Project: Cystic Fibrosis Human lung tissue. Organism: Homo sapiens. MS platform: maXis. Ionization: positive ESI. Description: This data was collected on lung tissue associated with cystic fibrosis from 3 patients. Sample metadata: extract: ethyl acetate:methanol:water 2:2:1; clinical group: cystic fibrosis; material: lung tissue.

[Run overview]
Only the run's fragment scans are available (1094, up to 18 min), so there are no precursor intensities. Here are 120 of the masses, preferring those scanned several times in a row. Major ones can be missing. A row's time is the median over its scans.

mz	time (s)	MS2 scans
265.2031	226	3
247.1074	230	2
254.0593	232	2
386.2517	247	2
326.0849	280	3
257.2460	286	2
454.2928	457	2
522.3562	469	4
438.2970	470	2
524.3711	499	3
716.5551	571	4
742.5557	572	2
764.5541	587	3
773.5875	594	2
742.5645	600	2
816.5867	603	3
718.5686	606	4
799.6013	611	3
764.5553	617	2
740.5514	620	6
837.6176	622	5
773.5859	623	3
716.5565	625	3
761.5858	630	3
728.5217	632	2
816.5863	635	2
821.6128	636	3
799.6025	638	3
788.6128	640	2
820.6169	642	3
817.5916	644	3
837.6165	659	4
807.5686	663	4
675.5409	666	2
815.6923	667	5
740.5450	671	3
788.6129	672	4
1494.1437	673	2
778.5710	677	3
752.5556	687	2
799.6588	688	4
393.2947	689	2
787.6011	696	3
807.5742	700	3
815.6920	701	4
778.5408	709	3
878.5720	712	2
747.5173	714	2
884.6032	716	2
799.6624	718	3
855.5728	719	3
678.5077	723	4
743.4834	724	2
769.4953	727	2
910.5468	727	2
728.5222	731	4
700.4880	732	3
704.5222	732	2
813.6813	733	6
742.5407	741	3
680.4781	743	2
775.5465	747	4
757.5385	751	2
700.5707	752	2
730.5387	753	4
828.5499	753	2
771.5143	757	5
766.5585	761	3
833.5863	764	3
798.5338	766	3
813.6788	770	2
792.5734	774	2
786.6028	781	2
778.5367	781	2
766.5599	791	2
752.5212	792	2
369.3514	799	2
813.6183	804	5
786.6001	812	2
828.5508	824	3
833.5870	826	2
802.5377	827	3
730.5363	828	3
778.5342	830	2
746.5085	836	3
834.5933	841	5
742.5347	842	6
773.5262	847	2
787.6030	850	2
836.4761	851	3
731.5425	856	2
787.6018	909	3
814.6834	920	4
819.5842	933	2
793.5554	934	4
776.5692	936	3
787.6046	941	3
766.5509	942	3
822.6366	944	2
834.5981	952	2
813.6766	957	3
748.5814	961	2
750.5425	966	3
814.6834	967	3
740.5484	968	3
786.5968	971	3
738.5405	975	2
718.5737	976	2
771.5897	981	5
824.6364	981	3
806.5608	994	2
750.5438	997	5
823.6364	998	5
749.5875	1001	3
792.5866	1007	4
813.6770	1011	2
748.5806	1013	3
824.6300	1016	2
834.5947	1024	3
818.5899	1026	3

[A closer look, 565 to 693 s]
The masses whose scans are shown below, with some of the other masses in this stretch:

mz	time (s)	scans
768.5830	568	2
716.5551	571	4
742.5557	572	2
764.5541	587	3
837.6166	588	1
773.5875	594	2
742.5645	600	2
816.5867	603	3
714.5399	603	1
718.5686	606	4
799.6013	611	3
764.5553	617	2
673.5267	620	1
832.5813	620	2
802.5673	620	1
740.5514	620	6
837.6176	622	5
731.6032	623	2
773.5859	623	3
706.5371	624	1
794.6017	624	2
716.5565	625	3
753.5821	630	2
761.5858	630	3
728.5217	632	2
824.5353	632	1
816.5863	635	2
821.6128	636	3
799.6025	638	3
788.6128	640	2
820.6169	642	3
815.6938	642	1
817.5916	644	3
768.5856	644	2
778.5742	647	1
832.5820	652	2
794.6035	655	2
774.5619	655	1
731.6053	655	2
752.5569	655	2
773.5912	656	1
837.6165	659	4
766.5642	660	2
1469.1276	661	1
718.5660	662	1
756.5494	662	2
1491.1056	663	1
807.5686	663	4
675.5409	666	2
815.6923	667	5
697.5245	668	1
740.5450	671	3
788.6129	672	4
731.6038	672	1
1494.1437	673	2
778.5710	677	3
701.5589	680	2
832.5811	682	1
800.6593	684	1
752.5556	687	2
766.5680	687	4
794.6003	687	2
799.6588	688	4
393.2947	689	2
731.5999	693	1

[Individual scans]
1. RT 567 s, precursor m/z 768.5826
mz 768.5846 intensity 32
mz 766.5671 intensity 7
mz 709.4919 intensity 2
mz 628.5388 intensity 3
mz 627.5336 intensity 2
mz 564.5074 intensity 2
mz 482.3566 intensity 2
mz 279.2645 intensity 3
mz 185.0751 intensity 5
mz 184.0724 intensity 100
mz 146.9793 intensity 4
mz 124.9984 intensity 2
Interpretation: Probably PC O-36:4, C44H82NO7P, as [M+H]+. This scan alone may not settle the call.

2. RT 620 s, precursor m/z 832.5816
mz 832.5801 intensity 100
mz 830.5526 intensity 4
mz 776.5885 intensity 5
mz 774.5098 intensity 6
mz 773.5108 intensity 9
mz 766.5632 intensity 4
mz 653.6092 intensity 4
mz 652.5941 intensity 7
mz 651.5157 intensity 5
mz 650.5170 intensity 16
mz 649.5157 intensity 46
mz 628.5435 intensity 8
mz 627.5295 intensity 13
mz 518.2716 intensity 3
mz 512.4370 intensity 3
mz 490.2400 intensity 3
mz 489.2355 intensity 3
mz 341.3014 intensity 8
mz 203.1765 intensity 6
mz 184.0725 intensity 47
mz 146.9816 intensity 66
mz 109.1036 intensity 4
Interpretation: Tentative composition C46H84NNaO8P+. Class: Glycerophospholipids.
Annotated peaks:
  341.3014 = C21H41O3+
  489.2355 = C25H39NaO6P+
  773.5108 = C43H75NaO8P+ loss of C3H9N
  774.5098 = C42H74NNaO8P+ loss of C4H10
  832.5801 = C46H84NNaO8P+ precursor

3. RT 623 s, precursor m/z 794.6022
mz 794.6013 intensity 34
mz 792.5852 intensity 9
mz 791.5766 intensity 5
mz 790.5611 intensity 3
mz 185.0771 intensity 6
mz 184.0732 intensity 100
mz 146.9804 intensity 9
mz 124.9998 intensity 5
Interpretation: Tentative composition C46H85NO7P+. Class: Glycerophospholipids.

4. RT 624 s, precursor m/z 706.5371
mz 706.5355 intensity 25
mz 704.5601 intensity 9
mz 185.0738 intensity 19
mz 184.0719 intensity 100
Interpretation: C38H77NO8P+; most likely C38H76NO8P as [M+H]+. No structure assigned. Class: Glycerophospholipids.

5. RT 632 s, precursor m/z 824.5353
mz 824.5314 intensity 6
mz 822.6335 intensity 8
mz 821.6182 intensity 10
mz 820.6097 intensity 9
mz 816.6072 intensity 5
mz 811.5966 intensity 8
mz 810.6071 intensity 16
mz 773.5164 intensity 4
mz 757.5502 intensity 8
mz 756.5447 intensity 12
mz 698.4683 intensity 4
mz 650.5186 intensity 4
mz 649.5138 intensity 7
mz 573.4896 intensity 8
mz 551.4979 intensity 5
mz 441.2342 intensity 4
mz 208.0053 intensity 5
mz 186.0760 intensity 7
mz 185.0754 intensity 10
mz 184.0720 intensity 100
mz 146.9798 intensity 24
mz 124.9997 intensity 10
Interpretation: Tentative composition C45H79NO10P+.
Annotated peaks:
  573.4896 = C37H65O4+

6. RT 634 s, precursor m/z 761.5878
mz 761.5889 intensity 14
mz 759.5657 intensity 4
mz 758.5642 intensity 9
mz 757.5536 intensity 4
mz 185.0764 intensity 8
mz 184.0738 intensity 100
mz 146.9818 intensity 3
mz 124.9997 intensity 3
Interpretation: Probably PC 34:1, C42H82NO8P, as [M+H]+. The selected precursor is its M+1 isotope peak.

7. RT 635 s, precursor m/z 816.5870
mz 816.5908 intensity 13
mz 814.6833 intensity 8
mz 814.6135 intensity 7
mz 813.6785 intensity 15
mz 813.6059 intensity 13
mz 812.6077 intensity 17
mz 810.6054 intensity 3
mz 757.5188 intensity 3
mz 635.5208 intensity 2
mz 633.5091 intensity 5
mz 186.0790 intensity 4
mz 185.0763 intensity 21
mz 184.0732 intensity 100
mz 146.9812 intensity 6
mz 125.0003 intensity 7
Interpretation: Tentative composition C46H84NNaO7P+. This scan alone may not settle the call.

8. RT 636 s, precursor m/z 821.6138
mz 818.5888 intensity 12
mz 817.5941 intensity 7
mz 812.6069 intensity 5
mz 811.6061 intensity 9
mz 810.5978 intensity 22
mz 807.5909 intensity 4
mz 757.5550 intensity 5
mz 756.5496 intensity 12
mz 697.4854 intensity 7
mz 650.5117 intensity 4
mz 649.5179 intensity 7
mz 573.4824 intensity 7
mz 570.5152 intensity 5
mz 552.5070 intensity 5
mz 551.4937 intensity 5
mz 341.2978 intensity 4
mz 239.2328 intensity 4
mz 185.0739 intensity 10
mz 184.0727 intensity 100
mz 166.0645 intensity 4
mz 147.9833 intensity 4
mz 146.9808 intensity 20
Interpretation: Tentatively the lipid SM 42:6;O3 (C47H85N2O7P, [M+H]+). This scan alone may not settle the call.
Annotated peaks:
  697.4854 = C38H70N2O7P+ loss of C9H16

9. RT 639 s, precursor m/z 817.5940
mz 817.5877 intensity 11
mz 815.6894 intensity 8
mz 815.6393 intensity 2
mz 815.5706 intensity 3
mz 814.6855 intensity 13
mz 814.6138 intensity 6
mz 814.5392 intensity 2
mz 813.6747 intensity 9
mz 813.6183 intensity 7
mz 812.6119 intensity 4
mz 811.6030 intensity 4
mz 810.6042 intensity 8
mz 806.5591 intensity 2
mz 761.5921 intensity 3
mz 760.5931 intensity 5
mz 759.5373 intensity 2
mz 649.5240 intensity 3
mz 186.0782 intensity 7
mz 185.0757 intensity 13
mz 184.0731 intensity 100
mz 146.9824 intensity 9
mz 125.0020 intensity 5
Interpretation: Tentative composition C46H84NNaO7P+. The selected precursor is its M+1 isotope peak.

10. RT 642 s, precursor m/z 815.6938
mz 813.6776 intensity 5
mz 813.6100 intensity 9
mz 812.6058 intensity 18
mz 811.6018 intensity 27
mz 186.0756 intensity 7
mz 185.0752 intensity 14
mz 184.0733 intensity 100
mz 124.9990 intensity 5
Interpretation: Tentative composition C47H96N2O6P+. This scan alone may not settle the call.

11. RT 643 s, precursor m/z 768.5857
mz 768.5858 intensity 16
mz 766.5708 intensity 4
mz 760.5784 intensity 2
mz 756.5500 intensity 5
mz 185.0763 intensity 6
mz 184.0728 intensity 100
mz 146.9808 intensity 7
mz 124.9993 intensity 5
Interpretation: Ion formula C44H83NO7P+; adduct and structure open. Class: Glycerophospholipids.

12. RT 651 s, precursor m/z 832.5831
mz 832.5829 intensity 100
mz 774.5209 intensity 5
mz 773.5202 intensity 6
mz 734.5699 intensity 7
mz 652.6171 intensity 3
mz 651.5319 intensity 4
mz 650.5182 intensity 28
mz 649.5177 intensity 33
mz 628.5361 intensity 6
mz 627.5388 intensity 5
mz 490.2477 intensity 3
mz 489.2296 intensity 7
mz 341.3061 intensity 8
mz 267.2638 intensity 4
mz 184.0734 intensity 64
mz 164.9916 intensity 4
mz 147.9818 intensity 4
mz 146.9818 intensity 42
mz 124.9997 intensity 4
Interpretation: Tentative composition C46H84NNaO8P+. Class: Glycerophospholipids.
Annotated peaks:
  164.9916 = C2H7NaO5P+
  341.3061 = C21H41O3+
  832.5829 = C46H84NNaO8P+ precursor

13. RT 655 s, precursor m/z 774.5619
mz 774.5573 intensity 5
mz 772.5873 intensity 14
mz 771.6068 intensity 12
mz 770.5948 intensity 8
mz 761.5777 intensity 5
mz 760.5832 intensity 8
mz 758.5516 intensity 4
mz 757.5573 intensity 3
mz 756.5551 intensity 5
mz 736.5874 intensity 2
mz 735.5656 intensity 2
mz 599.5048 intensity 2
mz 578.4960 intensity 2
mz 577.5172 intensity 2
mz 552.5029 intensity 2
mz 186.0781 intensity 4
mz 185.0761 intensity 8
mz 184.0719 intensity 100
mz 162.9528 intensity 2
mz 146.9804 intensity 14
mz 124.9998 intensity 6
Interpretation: Tentatively the lipid PC 34:2;O (C42H80NO9P, [M+H]+).
Annotated peaks:
  756.5551 = C42H79NO8P+ loss of H2O
  774.5573 = C42H81NO9P+ precursor

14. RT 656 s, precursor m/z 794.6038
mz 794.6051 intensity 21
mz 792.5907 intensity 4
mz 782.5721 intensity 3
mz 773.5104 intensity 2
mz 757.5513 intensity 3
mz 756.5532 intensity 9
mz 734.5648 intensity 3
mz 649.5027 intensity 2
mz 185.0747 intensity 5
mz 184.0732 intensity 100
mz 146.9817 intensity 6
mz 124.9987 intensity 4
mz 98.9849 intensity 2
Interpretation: C46H85NO7P+; most likely C46H84NO7P as [M+H]+. No structure assigned. Class: Glycerophospholipids. This scan alone may not settle the call.

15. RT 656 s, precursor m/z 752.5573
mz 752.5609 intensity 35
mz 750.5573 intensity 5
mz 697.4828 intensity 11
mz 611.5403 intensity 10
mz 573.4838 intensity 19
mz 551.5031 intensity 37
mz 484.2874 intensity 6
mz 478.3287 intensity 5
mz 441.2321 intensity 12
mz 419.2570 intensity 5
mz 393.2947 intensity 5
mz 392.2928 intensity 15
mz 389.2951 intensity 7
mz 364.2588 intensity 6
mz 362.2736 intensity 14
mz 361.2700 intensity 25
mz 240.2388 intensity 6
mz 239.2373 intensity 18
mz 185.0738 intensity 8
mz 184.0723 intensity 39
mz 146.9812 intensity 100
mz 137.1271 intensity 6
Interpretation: Tentative composition C43H79NO7P+.
Annotated peaks:
  239.2373 = C16H31O+
  361.2700 = C23H37O3+
  364.2588 = C18H39NO4P+
  419.2570 = C21H40O6P+
  478.3287 = C24H49NO6P+
  551.5031 = C35H67O4+
  611.5403 = C41H71O3+ loss of C2H8NO4P

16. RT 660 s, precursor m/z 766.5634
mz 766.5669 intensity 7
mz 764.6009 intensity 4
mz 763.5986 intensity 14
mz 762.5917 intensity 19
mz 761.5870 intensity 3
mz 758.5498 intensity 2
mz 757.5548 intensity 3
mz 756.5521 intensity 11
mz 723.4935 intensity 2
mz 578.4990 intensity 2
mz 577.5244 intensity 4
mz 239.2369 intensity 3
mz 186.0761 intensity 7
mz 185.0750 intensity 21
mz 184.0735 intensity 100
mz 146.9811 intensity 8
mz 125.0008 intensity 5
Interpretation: C40H81NO10P+; most likely C40H80NO10P as [M+H]+. No structure assigned. Class: Glycerophospholipids. This scan alone may not settle the call.

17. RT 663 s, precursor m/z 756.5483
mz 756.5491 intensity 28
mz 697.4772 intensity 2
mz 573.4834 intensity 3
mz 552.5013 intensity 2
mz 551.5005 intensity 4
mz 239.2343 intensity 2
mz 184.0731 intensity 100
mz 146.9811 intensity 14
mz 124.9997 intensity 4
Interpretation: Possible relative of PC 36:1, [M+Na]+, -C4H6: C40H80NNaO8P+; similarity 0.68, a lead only.

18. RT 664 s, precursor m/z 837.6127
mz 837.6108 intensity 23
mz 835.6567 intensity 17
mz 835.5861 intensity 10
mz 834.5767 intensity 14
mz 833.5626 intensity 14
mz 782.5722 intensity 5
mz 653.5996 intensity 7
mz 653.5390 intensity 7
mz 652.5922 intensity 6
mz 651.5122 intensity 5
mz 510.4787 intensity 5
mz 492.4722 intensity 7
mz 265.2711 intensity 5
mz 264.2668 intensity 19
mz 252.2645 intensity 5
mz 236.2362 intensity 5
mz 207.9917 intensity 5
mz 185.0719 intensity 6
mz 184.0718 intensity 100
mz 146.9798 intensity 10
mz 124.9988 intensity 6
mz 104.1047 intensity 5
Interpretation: C47H86N2O8P+; most likely C47H82NO8P as [M+NH4]+. No structure assigned.
Annotated peaks:
  236.2362 = C16H30N+
  264.2668 = C18H34N+
  782.5722 = C44H81NO8P+ loss of C3H5N
  837.6108 = C47H86N2O8P+ precursor

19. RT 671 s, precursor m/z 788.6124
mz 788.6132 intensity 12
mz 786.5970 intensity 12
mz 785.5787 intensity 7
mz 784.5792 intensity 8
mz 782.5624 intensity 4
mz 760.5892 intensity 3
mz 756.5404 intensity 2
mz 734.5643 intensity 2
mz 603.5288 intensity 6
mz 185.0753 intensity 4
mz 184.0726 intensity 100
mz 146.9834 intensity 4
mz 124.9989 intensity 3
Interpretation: C44H87NO8P+; most likely C44H86NO8P as [M+H]+. No structure assigned. Class: Glycerophospholipids.
Annotated peaks:
  603.5288 = C39H71O4+
  788.6132 = C44H87NO8P+ precursor

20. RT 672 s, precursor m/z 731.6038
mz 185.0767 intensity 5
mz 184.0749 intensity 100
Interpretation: Ion formula C41H84N2O6P+; adduct and structure open. Class: Sphingolipids. This scan alone may not settle the call.

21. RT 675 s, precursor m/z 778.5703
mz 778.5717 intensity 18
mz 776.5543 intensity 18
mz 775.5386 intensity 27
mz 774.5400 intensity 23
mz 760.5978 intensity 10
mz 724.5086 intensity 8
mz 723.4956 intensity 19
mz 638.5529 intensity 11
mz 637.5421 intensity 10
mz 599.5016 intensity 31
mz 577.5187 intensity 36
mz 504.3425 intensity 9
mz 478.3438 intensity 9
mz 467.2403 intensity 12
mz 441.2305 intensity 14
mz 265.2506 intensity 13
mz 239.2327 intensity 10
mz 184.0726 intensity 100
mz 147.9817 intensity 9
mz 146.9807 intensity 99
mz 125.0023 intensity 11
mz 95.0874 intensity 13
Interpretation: Tentative composition C43H82NNaO7P+. This scan alone may not settle the call.

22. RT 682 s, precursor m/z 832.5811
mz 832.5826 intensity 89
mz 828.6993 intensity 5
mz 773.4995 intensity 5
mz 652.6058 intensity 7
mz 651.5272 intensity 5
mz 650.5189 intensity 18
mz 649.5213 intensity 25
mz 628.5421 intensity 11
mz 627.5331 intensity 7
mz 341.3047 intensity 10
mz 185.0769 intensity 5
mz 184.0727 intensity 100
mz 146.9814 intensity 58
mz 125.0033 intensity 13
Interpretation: Tentative composition C46H84NNaO8P+. Class: Glycerophospholipids.
Annotated peaks:
  341.3047 = C21H41O3+
  832.5826 = C46H84NNaO8P+ precursor

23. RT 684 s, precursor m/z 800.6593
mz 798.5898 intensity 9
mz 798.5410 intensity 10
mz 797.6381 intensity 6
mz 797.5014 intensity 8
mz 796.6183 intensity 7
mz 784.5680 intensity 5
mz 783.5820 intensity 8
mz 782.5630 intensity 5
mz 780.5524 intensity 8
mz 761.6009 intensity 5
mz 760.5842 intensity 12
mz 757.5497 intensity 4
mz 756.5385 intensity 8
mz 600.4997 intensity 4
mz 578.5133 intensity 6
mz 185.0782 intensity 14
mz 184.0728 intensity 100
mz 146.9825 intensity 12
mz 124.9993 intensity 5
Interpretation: Tentatively the lipid PC O-38:2 (C46H90NO7P, [M+H]+). This scan alone may not settle the call.
Annotated peaks:
  578.5133 = C36H68NO4+

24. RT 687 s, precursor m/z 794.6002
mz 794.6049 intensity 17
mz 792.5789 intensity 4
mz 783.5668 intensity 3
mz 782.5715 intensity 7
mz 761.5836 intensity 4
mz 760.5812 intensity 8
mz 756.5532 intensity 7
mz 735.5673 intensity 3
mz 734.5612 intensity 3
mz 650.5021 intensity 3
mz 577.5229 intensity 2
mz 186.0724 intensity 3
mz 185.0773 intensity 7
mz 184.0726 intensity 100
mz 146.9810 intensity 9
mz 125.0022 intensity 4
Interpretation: C46H85NO7P+; most likely C46H84NO7P as [M+H]+. No structure assigned. This scan alone may not settle the call.

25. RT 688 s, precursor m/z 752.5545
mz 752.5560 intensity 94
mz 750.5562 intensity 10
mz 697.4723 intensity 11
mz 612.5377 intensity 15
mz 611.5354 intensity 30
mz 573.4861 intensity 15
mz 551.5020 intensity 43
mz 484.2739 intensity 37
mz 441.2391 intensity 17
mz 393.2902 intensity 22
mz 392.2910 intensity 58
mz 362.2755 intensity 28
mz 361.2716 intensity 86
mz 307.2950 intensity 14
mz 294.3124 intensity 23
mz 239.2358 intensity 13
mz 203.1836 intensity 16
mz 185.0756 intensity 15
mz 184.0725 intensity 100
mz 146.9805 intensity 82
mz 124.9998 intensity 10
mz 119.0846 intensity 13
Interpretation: Tentative composition C43H79NO7P+. This scan alone may not settle the call.
Annotated peaks:
  119.0846 = C9H11+
  239.2358 = C16H31O+
  294.3124 = C20H40N+
  361.2716 = C23H37O3+
  441.2391 = C23H38O6P+
  551.5020 = C35H67O4+
  573.4861 = C37H65O4+ loss of C6H14NO3P
  611.5354 = C41H71O3+ loss of C2H8NO4P
  612.5377 = C40H70NO3+ loss of C3H9O4P
  752.5560 = C43H79NO7P+ precursor

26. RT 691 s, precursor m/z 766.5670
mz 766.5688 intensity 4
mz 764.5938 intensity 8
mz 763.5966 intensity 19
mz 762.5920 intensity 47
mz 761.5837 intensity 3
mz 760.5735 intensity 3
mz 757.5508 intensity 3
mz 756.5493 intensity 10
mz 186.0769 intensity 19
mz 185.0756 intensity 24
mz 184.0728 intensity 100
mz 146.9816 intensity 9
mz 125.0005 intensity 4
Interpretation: Tentative composition C44H81NO7P+. This scan alone may not settle the call.

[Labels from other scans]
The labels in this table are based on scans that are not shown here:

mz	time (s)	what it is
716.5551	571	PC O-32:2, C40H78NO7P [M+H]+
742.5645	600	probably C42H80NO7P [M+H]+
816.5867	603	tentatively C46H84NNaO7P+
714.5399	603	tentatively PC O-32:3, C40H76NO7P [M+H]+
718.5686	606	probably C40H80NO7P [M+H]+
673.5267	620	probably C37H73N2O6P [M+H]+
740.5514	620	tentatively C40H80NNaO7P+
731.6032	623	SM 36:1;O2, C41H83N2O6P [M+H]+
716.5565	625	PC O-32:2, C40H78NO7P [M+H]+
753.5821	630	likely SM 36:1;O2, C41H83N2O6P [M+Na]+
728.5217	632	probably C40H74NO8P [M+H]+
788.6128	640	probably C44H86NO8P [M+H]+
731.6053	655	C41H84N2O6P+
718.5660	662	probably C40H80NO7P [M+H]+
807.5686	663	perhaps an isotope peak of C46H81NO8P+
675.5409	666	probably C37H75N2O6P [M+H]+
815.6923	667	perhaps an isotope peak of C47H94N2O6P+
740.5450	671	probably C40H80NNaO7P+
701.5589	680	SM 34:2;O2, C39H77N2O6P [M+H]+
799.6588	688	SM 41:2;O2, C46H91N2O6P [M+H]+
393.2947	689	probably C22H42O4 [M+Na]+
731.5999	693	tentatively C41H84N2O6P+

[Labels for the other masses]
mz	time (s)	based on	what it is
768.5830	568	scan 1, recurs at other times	likely PC O-36:4, C44H82NO7P [M+H]+ (perhaps background, or a peak's tail)
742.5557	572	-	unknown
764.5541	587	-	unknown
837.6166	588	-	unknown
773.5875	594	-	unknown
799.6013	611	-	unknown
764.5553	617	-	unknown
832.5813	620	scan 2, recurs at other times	tentatively C46H84NNaO8P+ (perhaps background, or a peak's tail)
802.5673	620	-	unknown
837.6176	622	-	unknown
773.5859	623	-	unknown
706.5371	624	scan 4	probably C38H76NO8P [M+H]+
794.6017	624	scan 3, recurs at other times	tentatively C46H85NO7P+ (perhaps background, or a peak's tail)
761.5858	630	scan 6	perhaps an isotope peak of C42H83NO8P+
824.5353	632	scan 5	tentatively C45H79NO10P+
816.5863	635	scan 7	tentatively C46H84NNaO7P+
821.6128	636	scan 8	tentatively SM 42:6;O3, C47H85N2O7P [M+H]+
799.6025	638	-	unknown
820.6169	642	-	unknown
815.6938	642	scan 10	tentatively C47H96N2O6P+
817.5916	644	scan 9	perhaps an isotope peak of C46H84NNaO7P+
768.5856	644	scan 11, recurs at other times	C44H83NO7P+ (perhaps background, or a peak's tail)
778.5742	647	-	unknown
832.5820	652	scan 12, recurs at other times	tentatively C46H84NNaO8P+ (perhaps background, or a peak's tail)
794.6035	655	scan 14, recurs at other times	probably C46H84NO7P [M+H]+ (perhaps background, or a peak's tail)
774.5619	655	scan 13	tentatively PC 34:2;O, C42H80NO9P [M+H]+
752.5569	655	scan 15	tentatively C43H79NO7P+
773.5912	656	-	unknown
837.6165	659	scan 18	probably C47H82NO8P [M+NH4]+
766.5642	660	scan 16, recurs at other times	probably C40H80NO10P [M+H]+ (perhaps background, or a peak's tail)
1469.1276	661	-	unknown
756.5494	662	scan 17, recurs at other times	unknown (perhaps background, or a peak's tail)
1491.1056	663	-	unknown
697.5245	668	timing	probably [M+Na]+ of the molecule that gives 675.5409 (C37H75N2O6P)
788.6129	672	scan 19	probably C44H86NO8P [M+H]+
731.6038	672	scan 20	probably C41H84N2O6P+
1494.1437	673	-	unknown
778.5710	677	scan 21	tentatively C43H82NNaO7P+
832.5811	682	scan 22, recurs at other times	tentatively C46H84NNaO8P+ (perhaps background, or a peak's tail)
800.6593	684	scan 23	tentatively PC O-38:2, C46H90NO7P [M+H]+
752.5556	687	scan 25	tentatively C43H79NO7P+
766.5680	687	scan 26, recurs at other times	tentatively C44H81NO7P+ (perhaps background, or a peak's tail)
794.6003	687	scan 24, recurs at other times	probably C46H84NO7P [M+H]+ (perhaps background, or a peak's tail)

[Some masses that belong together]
- At 666 s, 2 masses probably come from one molecule, C37H75N2O6P: 675.5409 [M+H]+ and 697.5245 [M+Na]+.